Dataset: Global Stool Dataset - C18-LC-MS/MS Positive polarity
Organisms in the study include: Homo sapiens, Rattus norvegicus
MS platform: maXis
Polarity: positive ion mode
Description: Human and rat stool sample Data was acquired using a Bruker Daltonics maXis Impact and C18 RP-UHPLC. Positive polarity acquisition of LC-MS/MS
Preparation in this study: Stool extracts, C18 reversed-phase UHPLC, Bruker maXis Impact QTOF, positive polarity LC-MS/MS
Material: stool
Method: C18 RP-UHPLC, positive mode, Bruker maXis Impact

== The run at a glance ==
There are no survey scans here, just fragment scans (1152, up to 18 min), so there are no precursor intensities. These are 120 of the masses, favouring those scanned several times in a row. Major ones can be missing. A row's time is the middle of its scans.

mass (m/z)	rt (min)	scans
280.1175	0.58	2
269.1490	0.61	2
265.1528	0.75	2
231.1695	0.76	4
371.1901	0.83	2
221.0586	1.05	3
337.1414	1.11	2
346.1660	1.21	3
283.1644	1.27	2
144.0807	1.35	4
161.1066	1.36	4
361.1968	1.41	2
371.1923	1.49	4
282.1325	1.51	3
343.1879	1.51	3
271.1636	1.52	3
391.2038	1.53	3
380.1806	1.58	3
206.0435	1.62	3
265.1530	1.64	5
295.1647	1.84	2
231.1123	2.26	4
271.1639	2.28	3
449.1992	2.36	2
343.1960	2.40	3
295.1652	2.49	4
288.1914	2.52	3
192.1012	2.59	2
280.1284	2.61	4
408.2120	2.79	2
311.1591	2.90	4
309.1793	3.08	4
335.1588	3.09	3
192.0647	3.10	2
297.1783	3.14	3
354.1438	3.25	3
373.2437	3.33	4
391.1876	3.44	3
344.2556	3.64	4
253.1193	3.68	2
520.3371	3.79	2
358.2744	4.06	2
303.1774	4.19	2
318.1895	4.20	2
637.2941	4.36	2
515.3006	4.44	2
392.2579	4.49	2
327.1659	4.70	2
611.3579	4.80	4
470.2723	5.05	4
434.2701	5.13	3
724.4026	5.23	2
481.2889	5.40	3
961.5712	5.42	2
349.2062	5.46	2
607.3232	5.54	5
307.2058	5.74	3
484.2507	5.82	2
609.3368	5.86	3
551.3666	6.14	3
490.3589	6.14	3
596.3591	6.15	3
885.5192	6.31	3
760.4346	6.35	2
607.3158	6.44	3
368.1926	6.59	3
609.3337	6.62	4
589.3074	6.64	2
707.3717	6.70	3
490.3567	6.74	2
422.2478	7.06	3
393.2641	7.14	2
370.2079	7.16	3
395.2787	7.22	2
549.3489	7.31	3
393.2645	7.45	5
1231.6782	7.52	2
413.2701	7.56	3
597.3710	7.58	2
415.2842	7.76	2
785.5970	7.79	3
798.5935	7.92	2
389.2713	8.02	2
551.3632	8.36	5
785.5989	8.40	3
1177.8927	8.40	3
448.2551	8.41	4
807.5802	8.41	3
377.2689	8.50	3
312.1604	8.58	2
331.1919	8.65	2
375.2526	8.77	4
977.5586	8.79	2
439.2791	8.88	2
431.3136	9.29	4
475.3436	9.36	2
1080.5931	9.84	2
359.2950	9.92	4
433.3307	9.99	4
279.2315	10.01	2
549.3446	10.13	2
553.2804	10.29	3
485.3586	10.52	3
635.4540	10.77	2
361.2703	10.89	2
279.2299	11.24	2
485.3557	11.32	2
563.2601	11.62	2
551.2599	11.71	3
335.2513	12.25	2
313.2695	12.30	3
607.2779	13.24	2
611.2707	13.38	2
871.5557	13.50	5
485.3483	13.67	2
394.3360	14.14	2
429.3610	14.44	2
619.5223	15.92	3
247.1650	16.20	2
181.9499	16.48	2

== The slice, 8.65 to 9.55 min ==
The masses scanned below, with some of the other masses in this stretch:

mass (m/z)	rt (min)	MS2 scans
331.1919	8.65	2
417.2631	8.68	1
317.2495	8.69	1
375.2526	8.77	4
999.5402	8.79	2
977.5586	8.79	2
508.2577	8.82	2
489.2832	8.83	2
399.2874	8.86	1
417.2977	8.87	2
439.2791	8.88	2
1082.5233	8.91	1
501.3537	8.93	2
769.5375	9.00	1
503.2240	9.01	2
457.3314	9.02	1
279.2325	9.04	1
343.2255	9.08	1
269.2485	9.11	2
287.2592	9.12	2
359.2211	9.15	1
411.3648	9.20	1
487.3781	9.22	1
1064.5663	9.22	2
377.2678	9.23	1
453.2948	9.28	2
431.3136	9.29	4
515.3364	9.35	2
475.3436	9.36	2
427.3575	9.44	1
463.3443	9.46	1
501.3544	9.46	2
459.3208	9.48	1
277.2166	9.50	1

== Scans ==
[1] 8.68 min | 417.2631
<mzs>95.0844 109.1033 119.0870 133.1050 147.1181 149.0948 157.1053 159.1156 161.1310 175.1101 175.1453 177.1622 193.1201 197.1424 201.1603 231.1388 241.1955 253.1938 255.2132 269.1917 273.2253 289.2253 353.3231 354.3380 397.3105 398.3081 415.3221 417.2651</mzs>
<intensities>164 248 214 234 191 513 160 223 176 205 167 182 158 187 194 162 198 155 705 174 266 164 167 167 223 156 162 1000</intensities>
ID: By mass alone: 147.1181 C11H15+.

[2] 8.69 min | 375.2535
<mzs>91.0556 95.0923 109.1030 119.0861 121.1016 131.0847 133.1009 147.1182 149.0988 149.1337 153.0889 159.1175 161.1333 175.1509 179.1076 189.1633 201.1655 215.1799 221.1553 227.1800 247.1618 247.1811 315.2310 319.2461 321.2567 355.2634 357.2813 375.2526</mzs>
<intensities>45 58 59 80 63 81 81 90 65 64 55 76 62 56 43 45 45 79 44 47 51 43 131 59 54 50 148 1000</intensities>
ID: Ion formula probably C23H35O4+. A better scan would help confirm this. Estimated probability 0.76.
Fragment ions:
91.0556 C7H7+
109.1030 C8H13+
119.0861 C9H11+
121.1016 C9H13+
131.0847 C10H11+
133.1009 C10H13+
147.1182 C11H15+
149.1337 C11H17+
159.1175 C12H15+
161.1333 C12H17+
179.1076 C11H15O2+
189.1633 C14H21+
201.1655 C15H21+
215.1799 C16H23+
221.1553 C14H21O2+
227.1800 C17H23+
315.2310 C21H31O2+ (loss of C2H4O2)
375.2526 C23H35O4+ precursor

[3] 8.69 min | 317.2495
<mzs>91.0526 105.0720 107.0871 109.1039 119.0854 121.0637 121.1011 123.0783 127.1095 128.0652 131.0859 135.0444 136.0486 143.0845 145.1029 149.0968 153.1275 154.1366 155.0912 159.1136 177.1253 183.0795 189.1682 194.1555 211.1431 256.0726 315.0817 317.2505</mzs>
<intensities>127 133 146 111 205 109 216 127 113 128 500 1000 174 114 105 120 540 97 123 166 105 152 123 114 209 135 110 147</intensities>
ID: Ion formula probably C21H33O2+. Estimated probability 0.84.
Fragment ions:
107.0871 C8H11+
119.0854 C9H11+
121.0637 C8H9O+
121.1011 C9H13+
131.0859 C10H11+
135.0444 C8H7O2+
143.0845 C11H11+
145.1029 C11H13+
149.0968 C10H13O+
153.1275 C10H17O+
317.2505 C21H33O2+ precursor
Possible structures for C21H32O2 [M+H]+ (probability):
Norboletone, CCC1(O)CCC2C3CCC4=CC(=O)CCC4C3CCC21CC (0.34)
CCC1(O)CCC2C3CCC4CC(=O)C=CC4(C)C3CCC21C (0.05)
none of these (0.61)

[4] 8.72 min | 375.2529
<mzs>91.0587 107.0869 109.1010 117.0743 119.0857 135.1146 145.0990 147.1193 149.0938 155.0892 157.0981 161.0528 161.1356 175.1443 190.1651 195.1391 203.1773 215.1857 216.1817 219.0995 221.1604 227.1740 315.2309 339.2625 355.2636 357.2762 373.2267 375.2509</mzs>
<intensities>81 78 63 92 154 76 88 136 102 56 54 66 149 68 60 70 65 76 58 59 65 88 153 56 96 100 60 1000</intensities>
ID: Ion formula probably C21H36NaO4+.

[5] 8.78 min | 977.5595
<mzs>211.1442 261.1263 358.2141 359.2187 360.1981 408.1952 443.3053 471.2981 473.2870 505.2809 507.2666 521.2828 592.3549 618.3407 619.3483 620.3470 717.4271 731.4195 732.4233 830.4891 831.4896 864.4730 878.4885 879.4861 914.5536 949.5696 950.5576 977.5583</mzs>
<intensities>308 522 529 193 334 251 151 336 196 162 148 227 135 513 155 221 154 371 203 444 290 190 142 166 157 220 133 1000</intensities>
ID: [M+H]+ of C51H76N8O9S; a weak lead is Cyclolinopeptide E, CCC(C)C1NC(=O)C(Cc2ccccc2)NC(=O)C(C(C)CC)NC(=O)C2CCCN2C(=O)C(Cc2ccccc2)NC(=O)C(C(C)C)NC(=O)C(C(C)CC)NC(=O)C(CC[S+](C)[O-])NC1=O or something close to it. Estimated probability 0.52. Class: Carboxylic acids and derivatives.
Fragment ions:
878.4885 C46H68N7O8S+ (loss of C5H9NO)
977.5583 C51H77N8O9S+ precursor

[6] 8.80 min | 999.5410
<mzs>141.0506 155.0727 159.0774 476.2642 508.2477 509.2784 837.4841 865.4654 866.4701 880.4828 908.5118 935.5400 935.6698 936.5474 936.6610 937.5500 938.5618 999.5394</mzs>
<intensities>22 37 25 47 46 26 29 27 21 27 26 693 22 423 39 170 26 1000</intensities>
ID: Comes out with scan 5, and the two masses fit one molecule, C51H76N8O9S, as [M+H]+ there and [M+Na]+ here. [M+Na]+ of C51H76N8O9S; a weak lead is Cyclolinopeptide E, CCC(C)C1NC(=O)C(Cc2ccccc2)NC(=O)C(C(C)CC)NC(=O)C2CCCN2C(=O)C(Cc2ccccc2)NC(=O)C(C(C)C)NC(=O)C(C(C)CC)NC(=O)C(CC[S+](C)[O-])NC1=O or something close to it. Estimated probability 0.51.
Fragment ions:
837.4841 C45H66N8NaO4S+
999.5394 C51H76N8NaO9S+ precursor

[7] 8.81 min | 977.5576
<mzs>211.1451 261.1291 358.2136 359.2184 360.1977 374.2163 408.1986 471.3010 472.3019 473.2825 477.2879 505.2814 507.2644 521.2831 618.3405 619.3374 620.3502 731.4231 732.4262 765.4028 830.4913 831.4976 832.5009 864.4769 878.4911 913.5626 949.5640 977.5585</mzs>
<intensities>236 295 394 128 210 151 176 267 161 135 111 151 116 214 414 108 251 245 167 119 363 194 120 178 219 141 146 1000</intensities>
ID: [M+H]+ of C51H76N8O9S; a weak lead is Cyclolinopeptide E, CCC(C)C1NC(=O)C(Cc2ccccc2)NC(=O)C(C(C)CC)NC(=O)C2CCCN2C(=O)C(Cc2ccccc2)NC(=O)C(C(C)C)NC(=O)C(C(C)CC)NC(=O)C(CC[S+](C)[O-])NC1=O or something close to it. Estimated probability 0.52. Class: Carboxylic acids and derivatives.
Fragment ions:
831.4976 C45H67N8O5S+
878.4911 C46H68N7O8S+ (loss of C5H9NO)
949.5640 C50H77N8O8S+ (loss of CO)
977.5585 C51H77N8O9S+ precursor

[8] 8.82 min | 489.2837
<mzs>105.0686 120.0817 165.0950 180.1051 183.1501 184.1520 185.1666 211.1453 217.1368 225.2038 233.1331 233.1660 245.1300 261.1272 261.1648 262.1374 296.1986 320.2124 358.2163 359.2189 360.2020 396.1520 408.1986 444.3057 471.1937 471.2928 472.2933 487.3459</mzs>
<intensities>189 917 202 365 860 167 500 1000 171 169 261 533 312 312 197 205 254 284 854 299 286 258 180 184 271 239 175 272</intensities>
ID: Tentative formulas, best first: C23H41N2O9+ 0.11. By mass alone: 120.0817 C8H10N+. Commonly read as 120.0817 (phenylalanine immonium), though other structures fit.

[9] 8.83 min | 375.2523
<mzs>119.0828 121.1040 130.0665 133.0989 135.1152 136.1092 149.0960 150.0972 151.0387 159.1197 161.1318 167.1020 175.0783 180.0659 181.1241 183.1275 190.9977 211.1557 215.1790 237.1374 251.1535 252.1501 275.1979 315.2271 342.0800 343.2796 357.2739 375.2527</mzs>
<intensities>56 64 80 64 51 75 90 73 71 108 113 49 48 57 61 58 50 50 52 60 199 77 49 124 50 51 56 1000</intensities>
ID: Ion formula probably C23H35O4+. A better scan would help confirm this.

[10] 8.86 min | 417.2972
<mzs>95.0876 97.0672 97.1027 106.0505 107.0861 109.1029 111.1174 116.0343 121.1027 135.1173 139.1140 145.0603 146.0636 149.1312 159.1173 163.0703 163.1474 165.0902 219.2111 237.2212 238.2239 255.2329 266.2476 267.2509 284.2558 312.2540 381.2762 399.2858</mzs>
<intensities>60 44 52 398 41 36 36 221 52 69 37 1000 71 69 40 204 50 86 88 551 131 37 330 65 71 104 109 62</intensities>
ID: C21H41N2O6+; most likely C21H40N2O6 as [M+H]+. No structure assigned. Estimated probability 0.88.
Fragment ions:
97.1027 C7H13+
106.0505 C3H8NO3+
107.0861 C8H11+
116.0343 C4H6NO3+
121.1027 C9H13+
135.1173 C10H15+
145.0603 C5H9N2O3+
163.0703 C5H11N2O4+
163.1474 C12H19+
165.0902 C10H13O2+
219.2111 C16H27+
237.2212 C16H29O+
266.2476 C17H32NO+
312.2540 C18H34NO3+
381.2762 C21H37N2O4+ (loss of 2 H2O)
399.2858 C21H39N2O5+ (loss of H2O)
Possible structures for C21H40N2O6 [M+H]+ (probability):
CCCCCCCCCCCCCC(O)CC(=O)NCC(=O)NC(CO)C(=O)O (in silico) (0.17)
CC(C)CCCCCCCCCCC(O)CC(=O)NCC(=O)NC(CO)C(=O)O (in silico) (0.05)
none of these (0.78)

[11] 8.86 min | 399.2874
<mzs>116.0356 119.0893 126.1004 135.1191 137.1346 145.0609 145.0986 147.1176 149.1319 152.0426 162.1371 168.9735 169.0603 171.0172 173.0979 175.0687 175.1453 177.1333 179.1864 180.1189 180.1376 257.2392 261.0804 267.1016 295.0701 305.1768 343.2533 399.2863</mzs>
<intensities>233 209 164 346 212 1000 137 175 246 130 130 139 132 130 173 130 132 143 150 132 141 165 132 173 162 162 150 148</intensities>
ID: Elutes with scan 10, and the two masses fit one molecule, C21H40N2O6, as [M+H]+ there and [M+H-H2O]+ here. That would make the ion C21H39N2O5+.

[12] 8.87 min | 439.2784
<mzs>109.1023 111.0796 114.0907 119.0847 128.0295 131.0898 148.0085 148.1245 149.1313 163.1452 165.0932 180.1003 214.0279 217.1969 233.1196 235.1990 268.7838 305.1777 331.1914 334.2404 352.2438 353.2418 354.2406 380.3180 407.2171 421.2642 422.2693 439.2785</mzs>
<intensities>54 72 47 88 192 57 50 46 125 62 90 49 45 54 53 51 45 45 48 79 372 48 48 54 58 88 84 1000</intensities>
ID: Elutes with scan 10, and the two masses fit one molecule, C21H40N2O6, as [M+H]+ there and [M+Na]+ here. That would make the ion C21H40N2NaO6+.
Fragment ions:
109.1023 C8H13+
114.0907 C6H12NO+
180.1003 C8H15NNaO2+
217.1969 C16H25+
233.1196 C14H17O3+
305.1777 C18H25O4+
334.2404 C20H32NO3+
352.2438 C18H35NNaO4+ (loss of C3H5NO2)
439.2785 C21H40N2NaO6+ precursor

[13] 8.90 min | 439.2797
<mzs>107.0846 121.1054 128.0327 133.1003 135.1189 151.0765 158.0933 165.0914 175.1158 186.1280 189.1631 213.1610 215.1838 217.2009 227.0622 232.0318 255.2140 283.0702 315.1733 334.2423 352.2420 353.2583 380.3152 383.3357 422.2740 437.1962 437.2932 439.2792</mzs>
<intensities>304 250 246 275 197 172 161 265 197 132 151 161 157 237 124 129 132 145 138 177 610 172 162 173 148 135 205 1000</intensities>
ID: Comes out with scan 10, and together they fit one molecule, C21H40N2O6, as [M+H]+ there and [M+Na]+ here. The ion is then C21H40N2NaO6+.

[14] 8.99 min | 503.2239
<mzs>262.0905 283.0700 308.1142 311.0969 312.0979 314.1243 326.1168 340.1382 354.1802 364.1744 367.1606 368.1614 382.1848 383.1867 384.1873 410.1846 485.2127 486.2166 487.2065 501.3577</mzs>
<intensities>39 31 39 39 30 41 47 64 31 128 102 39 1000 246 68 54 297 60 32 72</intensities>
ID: Tentative formulas, best first: C26H35N2O6S+ 0.24. Mass differences fit H2O to 485.2127.

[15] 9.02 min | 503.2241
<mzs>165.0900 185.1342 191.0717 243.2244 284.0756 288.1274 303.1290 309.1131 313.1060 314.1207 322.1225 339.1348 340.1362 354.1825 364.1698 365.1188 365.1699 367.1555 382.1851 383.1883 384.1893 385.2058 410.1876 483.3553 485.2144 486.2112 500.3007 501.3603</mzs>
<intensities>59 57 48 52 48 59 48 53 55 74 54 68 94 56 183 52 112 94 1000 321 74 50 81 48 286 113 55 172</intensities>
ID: Tentative formulas, best first: C26H35N2O6S+ 0.22. Mass differences fit H2O to 485.2144.

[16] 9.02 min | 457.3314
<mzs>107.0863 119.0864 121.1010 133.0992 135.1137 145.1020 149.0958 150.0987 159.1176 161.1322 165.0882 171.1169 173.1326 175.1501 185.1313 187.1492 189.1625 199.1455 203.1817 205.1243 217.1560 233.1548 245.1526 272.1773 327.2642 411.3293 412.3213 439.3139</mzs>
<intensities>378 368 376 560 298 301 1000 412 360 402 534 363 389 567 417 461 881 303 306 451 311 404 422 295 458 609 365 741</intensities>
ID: Ion formula probably C29H45O4+. A better scan would help confirm this. Estimated probability 0.90.
Fragment ions:
107.0863 C8H11+
119.0864 C9H11+
121.1010 C9H13+
145.1020 C11H13+
149.0958 C10H13O+
159.1176 C12H15+
161.1322 C12H17+
171.1169 C13H15+
173.1326 C13H17+
175.1501 C13H19+
185.1313 C14H17+
187.1492 C14H19+
189.1625 C14H21+
203.1817 C15H23+
205.1243 C13H17O2+
233.1548 C15H21O2+
245.1526 C16H21O2+
411.3293 C28H43O2+ (loss of CH2O2)

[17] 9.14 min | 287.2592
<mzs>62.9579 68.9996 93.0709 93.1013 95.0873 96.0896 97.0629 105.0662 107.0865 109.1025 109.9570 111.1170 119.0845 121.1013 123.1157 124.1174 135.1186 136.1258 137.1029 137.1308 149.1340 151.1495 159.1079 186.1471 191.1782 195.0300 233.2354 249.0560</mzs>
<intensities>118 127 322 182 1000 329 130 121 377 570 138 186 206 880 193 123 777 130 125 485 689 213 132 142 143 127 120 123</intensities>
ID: Ion formula probably C17H35O3+. Estimated probability 0.55.
Fragment ions:
93.0709 C7H9+
95.0873 C7H11+
107.0865 C8H11+
109.1025 C8H13+
111.1170 C8H15+
119.0845 C9H11+
121.1013 C9H13+
123.1157 C9H15+
135.1186 C10H15+
149.1340 C11H17+
151.1495 C11H19+
191.1782 C14H23+
Possible structures for C17H34O3 [M+H]+ (probability):
8-hydroxyheptadecanoic acid, CCCCCCCCCC(O)CCCCCCC(=O)O (0.05)
12-hydroxyheptadecanoic acid, CCCCCC(O)CCCCCCCCCCC(=O)O (0.03)
methyl 9-hydroxyhexadecanoate, CCCCCCCC(O)CCCCCCCC(=O)OC (0.03)
none of these (0.89)

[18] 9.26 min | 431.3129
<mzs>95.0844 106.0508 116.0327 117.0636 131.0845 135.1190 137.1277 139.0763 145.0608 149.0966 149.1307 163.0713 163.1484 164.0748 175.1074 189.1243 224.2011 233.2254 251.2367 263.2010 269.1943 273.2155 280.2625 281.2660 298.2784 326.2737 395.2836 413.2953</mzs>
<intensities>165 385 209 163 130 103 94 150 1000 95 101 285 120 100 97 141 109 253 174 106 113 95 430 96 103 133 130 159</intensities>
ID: [M+H]+ of C22H42N2O6; a weak lead is N-3-hydroxy-13-methyl-hexadecanoyl glycyl-serine, CC(C)CCCCCCCCCCCC(O)CC(=O)NCC(=O)NC(CO)C(=O)O or something close to it. Estimated probability 0.59. Class: Carboxylic acids and derivatives. A better scan would help confirm this.
Fragment ions:
95.0844 C7H11+
106.0508 C3H8NO3+
131.0845 C10H11+
139.0763 C8H11O2+
145.0608 C5H9N2O3+
149.0966 C10H13O+
163.0713 C5H11N2O4+
163.1484 C12H19+
175.1074 C7H15N2O3+
189.1243 C8H17N2O3+
224.2011 C14H26NO+
233.2254 C17H29+
251.2367 C17H31O+
273.2155 C14H29N2O3+
280.2625 C18H34NO+

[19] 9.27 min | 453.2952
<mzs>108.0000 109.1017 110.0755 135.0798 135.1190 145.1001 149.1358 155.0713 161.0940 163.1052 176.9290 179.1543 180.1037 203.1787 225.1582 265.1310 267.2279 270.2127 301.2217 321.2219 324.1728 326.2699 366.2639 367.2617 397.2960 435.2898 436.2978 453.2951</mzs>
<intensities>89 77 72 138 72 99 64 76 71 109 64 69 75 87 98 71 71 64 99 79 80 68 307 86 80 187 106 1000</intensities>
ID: Elutes with scan 18, and together they fit one molecule, C22H42N2O6, as [M+H]+ there and [M+Na]+ here. [M+Na]+ of C22H42N2O6; a weak lead is N-3-hydroxy-13-methyl-hexadecanoyl glycyl-serine, CC(C)CCCCCCCCCCCC(O)CC(=O)NCC(=O)NC(CO)C(=O)O or something close to it. Estimated probability 0.56. Class: Carboxylic acids and derivatives. This ion alone may not settle the call.
Fragment ions:
109.1017 C8H13+
155.0713 C8H11O3+
179.1543 C11H19N2+
180.1037 C10H14NO2+
225.1582 C10H22N2NaO2+
267.2279 C15H32NaO2+
367.2617 C20H35N2O4+
397.2960 C21H42NaO5+ (loss of CN2O)
453.2951 C22H42N2NaO6+ precursor

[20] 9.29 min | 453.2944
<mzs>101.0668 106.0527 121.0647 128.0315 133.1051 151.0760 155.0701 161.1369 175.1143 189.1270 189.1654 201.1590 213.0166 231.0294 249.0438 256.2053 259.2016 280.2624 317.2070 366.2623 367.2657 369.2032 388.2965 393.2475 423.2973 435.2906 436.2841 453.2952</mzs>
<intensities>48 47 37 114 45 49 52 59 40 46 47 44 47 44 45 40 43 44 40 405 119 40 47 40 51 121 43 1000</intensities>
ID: Comes out with scan 18, and the two masses fit one molecule, C22H42N2O6, as [M+H]+ there and [M+Na]+ here. [M+Na]+ of C22H42N2O6; a weak lead is N-3-hydroxy-13-methyl-hexadecanoyl glycyl-serine, CC(C)CCCCCCCCCCCC(O)CC(=O)NCC(=O)NC(CO)C(=O)O or something close to it. Estimated probability 0.57. Class: Carboxylic acids and derivatives. This ion alone may not settle the call.
Fragment ions:
121.0647 C8H9O+
128.0315 C3H7NNaO3+
151.0760 C9H11O2+
155.0701 C8H11O3+
189.1654 C14H21+
201.1590 C10H21N2O2+
256.2053 C16H27NNa+
369.2032 C16H30N2NaO6+ (loss of C6H12)
453.2952 C22H42N2NaO6+ precursor

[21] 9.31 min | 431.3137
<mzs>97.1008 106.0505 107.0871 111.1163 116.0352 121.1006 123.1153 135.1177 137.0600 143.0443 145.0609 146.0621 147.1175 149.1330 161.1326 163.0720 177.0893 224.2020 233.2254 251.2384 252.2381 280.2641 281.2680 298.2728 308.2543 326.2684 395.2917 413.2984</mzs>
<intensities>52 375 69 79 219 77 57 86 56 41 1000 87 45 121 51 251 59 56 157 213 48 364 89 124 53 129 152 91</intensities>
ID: [M+H]+ of C22H42N2O6; a weak lead is N-3-hydroxy-13-methyl-hexadecanoyl glycyl-serine, CC(C)CCCCCCCCCCCC(O)CC(=O)NCC(=O)NC(CO)C(=O)O or something close to it. Estimated probability 0.64. Class: Carboxylic acids and derivatives.
Fragment ions:
97.1008 C7H13+
106.0505 C3H8NO3+
107.0871 C8H11+
111.1163 C8H15+
116.0352 C4H6NO3+
121.1006 C9H13+
135.1177 C10H15+
137.0600 C8H9O2+
143.0443 C5H7N2O3+
145.0609 C5H9N2O3+
147.1175 C11H15+
149.1330 C11H17+
161.1326 C12H17+
163.0720 C5H11N2O4+
224.2020 C14H26NO+
233.2254 C17H29+
251.2384 C17H31O+
280.2641 C18H34NO+
298.2728 C18H36NO2+
326.2684 C19H36NO3+
395.2917 C22H39N2O4+ (loss of 2 H2O)
413.2984 C22H41N2O5+ (loss of H2O)

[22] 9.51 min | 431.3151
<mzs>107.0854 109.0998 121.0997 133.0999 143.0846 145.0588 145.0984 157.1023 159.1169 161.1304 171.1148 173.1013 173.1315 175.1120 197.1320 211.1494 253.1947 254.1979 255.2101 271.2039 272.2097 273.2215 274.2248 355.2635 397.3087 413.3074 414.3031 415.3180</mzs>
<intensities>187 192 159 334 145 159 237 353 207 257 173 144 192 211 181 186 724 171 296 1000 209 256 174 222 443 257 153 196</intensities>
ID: Ion formula probably C27H43O4+. Estimated probability 0.55.
Fragment ions:
107.0854 C8H11+
143.0846 C11H11+
157.1023 C12H13+
159.1169 C12H15+
173.1315 C13H17+
175.1120 C12H15O+
197.1320 C15H17+
211.1494 C16H19+
253.1947 C19H25+
255.2101 C19H27+
271.2039 C19H27O+
273.2215 C19H29O+
355.2635 C24H35O2+ (loss of C3H8O2)
413.3074 C27H41O3+ (loss of H2O)

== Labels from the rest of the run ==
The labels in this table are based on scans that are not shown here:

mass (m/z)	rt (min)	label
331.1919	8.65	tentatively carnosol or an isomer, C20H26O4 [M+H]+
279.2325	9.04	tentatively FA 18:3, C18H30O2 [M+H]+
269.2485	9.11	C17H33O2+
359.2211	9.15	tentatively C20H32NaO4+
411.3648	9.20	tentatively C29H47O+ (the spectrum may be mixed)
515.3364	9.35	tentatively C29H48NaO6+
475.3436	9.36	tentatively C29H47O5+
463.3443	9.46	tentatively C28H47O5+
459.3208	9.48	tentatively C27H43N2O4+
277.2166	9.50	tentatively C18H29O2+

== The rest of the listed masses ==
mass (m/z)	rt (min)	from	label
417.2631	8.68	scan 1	unknown
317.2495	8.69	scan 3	tentatively C21H33O2+
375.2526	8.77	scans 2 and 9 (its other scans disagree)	tentatively C23H35O4+
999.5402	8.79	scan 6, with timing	probably [M+Na]+ of the molecule that gives 977.5586 (tentatively Cyclolinopeptide E or an isomer)
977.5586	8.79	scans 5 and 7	tentatively Cyclolinopeptide E or an isomer, C51H76N8O9S [M+H]+
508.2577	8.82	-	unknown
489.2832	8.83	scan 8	unknown
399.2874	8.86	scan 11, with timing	probably [M+H-H2O]+ of the molecule that gives 417.2977 (C21H40N2O6)
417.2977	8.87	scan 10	probably C21H40N2O6 [M+H]+
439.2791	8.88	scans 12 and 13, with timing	probably [M+Na]+ of the molecule that gives 417.2977 (C21H40N2O6)
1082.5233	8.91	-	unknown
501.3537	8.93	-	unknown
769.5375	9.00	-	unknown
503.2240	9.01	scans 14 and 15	unknown
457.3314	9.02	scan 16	tentatively C29H45O4+
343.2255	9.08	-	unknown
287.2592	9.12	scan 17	tentatively C17H35O3+
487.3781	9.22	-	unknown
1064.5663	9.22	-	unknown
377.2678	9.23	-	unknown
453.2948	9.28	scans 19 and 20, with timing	probably [M+Na]+ of the molecule that gives 431.3136 (C22H42N2O6)
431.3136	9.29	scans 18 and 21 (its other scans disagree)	tentatively N-3-hydroxy-13-methyl-hexadecanoyl glycyl-serine or an isomer, C22H42N2O6 [M+H]+
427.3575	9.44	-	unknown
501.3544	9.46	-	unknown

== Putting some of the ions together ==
- At 8.79 min, 2 masses probably come from one molecule, tentatively Cyclolinopeptide E or an isomer (C51H76N8O9S): 977.5586 [M+H]+ and 999.5402 [M+Na]+.
- At 8.87 min, 3 masses probably come from one molecule, C21H40N2O6: 417.2977 [M+H]+, 439.2791 [M+Na]+ and 399.2874 [M+H-H2O]+.
- At 9.29 min, 2 masses probably come from one molecule, tentatively N-3-hydroxy-13-methyl-hexadecanoyl glycyl-serine or an isomer (C22H42N2O6): 431.3136 [M+H]+ and 453.2948 [M+Na]+.